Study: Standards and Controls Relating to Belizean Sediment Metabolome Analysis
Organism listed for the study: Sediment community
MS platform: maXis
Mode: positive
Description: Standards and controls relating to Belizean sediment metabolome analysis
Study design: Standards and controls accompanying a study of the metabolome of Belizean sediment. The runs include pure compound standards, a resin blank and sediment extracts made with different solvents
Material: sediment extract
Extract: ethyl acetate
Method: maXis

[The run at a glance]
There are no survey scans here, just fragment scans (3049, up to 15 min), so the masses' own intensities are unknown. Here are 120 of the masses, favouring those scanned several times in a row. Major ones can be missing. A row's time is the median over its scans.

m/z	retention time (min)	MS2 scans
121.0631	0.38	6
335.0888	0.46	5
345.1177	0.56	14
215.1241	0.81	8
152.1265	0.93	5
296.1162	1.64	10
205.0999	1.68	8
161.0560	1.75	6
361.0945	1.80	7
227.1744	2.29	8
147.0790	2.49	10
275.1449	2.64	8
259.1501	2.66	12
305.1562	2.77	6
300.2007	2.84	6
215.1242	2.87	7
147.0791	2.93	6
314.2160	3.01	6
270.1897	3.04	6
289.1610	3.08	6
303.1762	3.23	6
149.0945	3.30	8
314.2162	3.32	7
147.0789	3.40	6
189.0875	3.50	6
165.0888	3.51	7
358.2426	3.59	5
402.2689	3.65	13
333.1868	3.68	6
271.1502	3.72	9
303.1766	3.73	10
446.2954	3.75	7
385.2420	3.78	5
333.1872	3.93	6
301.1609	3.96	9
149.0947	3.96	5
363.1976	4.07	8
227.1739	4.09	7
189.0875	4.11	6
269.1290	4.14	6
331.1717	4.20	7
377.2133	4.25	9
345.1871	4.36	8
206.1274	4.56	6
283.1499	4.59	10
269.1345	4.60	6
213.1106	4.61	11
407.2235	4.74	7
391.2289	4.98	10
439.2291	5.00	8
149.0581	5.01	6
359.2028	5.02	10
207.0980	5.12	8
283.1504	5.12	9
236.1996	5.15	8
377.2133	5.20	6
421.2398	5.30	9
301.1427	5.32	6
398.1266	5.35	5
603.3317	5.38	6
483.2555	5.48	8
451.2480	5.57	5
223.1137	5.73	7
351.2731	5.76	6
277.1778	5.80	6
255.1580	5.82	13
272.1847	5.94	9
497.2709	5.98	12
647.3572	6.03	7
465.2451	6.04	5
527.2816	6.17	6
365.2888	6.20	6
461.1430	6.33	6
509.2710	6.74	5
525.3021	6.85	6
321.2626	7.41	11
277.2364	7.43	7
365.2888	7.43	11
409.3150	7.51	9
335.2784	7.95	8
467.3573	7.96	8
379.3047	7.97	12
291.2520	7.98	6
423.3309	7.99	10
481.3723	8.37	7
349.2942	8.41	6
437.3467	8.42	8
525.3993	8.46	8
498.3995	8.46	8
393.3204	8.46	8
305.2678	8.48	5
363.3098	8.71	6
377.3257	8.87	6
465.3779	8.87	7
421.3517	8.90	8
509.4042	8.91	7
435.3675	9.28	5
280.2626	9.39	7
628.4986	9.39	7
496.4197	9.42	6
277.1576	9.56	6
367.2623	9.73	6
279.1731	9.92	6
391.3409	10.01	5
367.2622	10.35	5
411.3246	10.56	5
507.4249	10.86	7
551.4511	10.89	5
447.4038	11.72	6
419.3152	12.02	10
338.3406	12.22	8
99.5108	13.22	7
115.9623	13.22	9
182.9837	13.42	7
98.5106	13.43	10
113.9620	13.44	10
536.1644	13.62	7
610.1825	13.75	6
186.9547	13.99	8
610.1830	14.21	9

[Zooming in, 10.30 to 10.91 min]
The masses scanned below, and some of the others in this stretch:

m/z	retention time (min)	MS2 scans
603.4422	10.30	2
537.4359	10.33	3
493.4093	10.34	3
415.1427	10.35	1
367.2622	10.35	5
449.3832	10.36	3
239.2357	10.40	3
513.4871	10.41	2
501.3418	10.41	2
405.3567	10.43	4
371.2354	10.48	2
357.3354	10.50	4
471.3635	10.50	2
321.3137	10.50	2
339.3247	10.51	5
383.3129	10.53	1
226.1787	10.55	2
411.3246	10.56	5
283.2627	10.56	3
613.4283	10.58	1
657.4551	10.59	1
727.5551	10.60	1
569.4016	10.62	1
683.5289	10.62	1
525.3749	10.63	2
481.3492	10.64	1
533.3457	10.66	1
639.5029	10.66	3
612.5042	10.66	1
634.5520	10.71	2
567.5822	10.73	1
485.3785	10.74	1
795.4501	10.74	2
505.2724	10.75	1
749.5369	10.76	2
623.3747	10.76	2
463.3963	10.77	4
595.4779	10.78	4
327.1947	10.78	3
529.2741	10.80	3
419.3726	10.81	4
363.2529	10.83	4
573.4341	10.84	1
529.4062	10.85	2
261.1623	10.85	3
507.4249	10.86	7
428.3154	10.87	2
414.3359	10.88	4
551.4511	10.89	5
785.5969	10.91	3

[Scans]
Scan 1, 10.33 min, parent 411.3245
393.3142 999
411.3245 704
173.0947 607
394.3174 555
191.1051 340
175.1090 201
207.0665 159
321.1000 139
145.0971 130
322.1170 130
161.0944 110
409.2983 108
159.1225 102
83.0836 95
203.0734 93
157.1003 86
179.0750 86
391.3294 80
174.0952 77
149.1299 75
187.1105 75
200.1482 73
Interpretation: Ion formula C28H43O2+; adduct and structure open.

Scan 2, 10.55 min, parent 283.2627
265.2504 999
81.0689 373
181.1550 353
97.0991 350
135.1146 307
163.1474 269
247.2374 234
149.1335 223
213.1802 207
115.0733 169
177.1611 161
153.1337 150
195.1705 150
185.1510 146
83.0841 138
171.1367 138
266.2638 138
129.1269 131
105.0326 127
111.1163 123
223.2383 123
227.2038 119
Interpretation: Ion formula C18H35O2+; adduct and structure open.

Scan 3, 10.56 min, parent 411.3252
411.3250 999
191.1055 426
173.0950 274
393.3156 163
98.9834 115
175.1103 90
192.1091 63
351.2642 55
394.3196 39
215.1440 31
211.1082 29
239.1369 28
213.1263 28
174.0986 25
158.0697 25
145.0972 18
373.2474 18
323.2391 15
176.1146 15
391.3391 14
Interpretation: Ion formula C28H43O2+; adduct and structure open. Confidence 0.93. Likely class: Steroids and steroid derivatives. This scan alone may not settle the call.
Peak formulas, by exact mass: m/z 173.0950 C12H13O+ | m/z 175.1103 C12H15O+ | m/z 191.1055 C12H15O2+ | m/z 213.1263 C15H17O+ | m/z 411.3250 C28H43O2+ (precursor)

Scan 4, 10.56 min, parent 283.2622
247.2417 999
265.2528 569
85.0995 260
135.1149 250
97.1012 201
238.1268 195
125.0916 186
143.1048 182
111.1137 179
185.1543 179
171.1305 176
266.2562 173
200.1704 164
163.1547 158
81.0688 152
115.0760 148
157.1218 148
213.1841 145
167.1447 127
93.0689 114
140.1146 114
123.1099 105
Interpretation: Ion formula C18H35O2+; adduct and structure open.

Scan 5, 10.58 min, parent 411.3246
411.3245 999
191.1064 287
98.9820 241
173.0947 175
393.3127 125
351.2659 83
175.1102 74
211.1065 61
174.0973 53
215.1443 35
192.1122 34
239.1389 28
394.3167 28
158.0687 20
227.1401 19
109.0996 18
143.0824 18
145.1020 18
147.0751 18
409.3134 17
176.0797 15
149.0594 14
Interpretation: Ion formula C28H43O2+; adduct and structure open. This scan alone may not settle the call.

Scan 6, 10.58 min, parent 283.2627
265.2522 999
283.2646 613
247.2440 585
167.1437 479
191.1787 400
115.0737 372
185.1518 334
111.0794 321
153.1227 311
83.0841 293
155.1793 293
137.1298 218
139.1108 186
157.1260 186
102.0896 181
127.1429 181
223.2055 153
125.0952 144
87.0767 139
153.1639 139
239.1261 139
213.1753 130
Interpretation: Fragments with one fitting formula: 139.1108 C9H15O+, 125.0952 C8H13O+.

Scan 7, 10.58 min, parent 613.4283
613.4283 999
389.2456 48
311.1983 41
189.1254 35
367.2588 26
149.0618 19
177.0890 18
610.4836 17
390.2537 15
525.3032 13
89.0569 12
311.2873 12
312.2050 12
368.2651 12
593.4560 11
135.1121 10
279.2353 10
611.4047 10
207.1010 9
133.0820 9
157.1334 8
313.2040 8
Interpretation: Fragments with one fitting formula: 135.1121 C5H15N2O2+.

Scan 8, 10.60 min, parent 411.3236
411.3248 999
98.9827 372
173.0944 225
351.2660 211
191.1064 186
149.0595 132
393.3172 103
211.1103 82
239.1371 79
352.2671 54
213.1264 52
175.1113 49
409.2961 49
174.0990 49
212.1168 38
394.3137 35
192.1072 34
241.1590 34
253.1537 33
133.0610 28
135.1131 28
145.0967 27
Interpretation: Ion formula C28H43O2+; adduct and structure open. This scan alone may not settle the call.

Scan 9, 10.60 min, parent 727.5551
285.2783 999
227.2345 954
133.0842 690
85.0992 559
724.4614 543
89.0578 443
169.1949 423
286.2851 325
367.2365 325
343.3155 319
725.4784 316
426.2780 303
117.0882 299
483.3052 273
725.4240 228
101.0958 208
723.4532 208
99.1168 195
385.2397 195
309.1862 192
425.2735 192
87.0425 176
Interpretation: Best ion formula, uncertain: C38H79O12+.

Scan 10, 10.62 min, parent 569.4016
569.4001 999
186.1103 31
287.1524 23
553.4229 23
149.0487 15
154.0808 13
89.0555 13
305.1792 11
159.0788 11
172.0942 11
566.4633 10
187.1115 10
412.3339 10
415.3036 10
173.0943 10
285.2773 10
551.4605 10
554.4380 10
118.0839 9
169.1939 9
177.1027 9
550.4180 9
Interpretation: Fragments with one fitting formula: 169.1939 C12H25+.

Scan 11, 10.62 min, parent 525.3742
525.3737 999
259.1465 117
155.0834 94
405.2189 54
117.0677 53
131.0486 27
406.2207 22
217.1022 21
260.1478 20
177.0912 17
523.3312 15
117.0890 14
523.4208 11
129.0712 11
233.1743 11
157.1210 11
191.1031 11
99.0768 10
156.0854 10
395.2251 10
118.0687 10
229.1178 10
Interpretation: Fragments with one fitting formula: 157.1210 C9H17O2+.

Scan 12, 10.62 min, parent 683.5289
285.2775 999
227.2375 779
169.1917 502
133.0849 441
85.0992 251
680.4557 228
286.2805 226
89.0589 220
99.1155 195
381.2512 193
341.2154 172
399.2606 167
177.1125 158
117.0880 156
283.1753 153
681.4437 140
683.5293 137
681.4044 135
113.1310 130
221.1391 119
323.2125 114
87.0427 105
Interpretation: Ion C36H75O11+, likely [M+H]+ of C36H74O11; structure open.

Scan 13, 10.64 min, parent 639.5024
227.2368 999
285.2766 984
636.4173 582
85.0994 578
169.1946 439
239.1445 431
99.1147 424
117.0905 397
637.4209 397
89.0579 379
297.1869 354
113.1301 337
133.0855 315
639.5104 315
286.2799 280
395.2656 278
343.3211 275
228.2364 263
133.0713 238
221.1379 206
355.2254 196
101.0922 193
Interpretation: Best ion formula, uncertain: C34H71O10+.

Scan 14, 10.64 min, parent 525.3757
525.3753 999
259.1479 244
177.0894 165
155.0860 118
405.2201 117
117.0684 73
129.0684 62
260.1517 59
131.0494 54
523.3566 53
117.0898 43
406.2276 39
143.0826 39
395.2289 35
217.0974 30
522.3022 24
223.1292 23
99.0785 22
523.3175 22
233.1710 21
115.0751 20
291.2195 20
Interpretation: Fragments with one fitting formula: 129.0684 C10H9+, 117.0684 C9H9+, 115.0751 C6H11O2+.

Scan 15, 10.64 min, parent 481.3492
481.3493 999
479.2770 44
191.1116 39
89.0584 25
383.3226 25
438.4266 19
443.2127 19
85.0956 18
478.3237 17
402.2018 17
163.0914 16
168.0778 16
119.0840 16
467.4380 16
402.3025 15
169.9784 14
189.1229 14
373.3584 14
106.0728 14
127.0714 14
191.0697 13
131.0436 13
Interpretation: Fragments with one fitting formula: 119.0840 C9H11+, 89.0584 C4H9O2+. Possible markers: 89.0584 (polyethylene glycol unit).

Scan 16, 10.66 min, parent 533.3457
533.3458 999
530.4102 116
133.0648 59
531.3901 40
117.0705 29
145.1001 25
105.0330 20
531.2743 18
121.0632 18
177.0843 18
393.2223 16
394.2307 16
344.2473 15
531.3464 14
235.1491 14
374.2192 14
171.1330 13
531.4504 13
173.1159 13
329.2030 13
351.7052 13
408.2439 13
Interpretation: Fragments with one fitting formula: 173.1159 C9H17O3+, 145.1001 C11H13+.

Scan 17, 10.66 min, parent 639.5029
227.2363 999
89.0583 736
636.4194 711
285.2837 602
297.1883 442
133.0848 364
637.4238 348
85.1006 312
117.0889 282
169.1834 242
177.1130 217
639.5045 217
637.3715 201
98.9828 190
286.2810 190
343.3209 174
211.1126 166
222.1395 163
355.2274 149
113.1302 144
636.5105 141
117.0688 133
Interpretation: Best ion formula, uncertain: C34H71O10+.

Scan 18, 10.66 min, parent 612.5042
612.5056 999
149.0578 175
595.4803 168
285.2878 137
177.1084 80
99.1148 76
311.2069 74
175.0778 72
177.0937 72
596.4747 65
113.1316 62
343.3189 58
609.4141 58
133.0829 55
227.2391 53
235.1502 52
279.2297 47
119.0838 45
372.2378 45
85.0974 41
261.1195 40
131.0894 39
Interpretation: Fragments with one fitting formula: 113.1316 C8H17+.

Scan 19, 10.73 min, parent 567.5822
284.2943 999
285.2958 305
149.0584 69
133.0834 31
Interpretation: Best ion formula, uncertain: C36H75N2O2+.

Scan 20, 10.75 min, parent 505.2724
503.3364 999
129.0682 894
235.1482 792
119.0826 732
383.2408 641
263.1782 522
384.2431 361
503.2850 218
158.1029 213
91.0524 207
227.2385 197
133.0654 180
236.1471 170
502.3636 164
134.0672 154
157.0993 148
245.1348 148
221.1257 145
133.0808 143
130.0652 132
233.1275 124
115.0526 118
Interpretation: No confident match or formula.

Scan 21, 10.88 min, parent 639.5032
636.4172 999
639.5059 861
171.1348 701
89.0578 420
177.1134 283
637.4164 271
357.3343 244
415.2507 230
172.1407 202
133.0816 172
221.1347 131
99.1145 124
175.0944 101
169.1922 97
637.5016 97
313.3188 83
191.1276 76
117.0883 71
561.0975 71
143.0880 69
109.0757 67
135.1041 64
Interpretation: Fragments with one fitting formula: 109.0757 C6H9N2+.

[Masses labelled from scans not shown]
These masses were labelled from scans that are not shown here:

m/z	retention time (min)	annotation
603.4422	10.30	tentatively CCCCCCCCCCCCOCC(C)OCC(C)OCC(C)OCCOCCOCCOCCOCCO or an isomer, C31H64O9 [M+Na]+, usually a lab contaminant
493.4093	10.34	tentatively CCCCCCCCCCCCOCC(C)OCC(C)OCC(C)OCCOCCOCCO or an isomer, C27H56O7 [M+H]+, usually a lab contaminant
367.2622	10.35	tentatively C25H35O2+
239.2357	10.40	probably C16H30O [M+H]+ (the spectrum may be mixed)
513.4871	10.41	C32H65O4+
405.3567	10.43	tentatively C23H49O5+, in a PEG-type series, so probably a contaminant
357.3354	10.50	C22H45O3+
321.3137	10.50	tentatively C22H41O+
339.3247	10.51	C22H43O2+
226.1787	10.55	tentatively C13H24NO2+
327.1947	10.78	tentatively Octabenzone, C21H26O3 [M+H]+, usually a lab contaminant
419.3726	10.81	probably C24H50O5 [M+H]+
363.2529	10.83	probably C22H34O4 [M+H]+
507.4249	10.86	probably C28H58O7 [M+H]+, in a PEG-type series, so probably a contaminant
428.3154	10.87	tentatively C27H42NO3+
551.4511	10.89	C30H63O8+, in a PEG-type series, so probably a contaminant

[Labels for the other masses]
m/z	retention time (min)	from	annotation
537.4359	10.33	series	probably a PEG-type polymer or detergent, one of a series with steps of C2H4O
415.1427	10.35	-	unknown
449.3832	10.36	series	probably a PEG-type polymer or detergent, one of a series with steps of C2H4O
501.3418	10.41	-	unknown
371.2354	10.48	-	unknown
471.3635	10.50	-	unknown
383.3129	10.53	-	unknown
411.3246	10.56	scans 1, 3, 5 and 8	probably C28H43O2+
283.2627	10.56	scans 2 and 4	probably C18H35O2+
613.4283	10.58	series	probably a PEG-type polymer or detergent, one of a series with steps of C2H4O
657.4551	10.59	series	probably a PEG-type polymer or detergent, one of a series with steps of C2H4O
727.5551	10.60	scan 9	tentatively C38H79O12+, in a PEG-type series, so probably a contaminant
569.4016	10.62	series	probably a PEG-type polymer or detergent, one of a series with steps of C2H4O
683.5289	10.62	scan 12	probably C36H74O11 [M+H]+, in a PEG-type series, so probably a contaminant
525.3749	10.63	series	probably a PEG-type polymer or detergent, one of a series with steps of C2H4O
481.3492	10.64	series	probably a PEG-type polymer or detergent, one of a series with steps of C2H4O
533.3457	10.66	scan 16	unknown
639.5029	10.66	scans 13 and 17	tentatively C34H71O10+, in a PEG-type series, so probably a contaminant
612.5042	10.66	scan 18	unknown
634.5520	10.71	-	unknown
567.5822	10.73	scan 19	tentatively C36H75N2O2+
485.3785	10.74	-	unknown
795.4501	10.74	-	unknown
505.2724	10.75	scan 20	unknown
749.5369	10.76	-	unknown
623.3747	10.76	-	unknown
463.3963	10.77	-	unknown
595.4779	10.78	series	probably a PEG-type polymer or detergent, one of a series with steps of C2H4O
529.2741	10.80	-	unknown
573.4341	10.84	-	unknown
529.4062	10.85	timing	probably [M+Na]+ of the molecule that gives 507.4249 (C28H58O7), in a PEG-type series, so probably a contaminant
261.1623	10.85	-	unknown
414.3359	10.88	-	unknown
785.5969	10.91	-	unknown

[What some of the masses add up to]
- At 10.86 min, 2 masses probably come from one molecule, C28H58O7, in a PEG-type series, so probably a contaminant: 507.4249 [M+H]+ and 529.4062 [M+Na]+.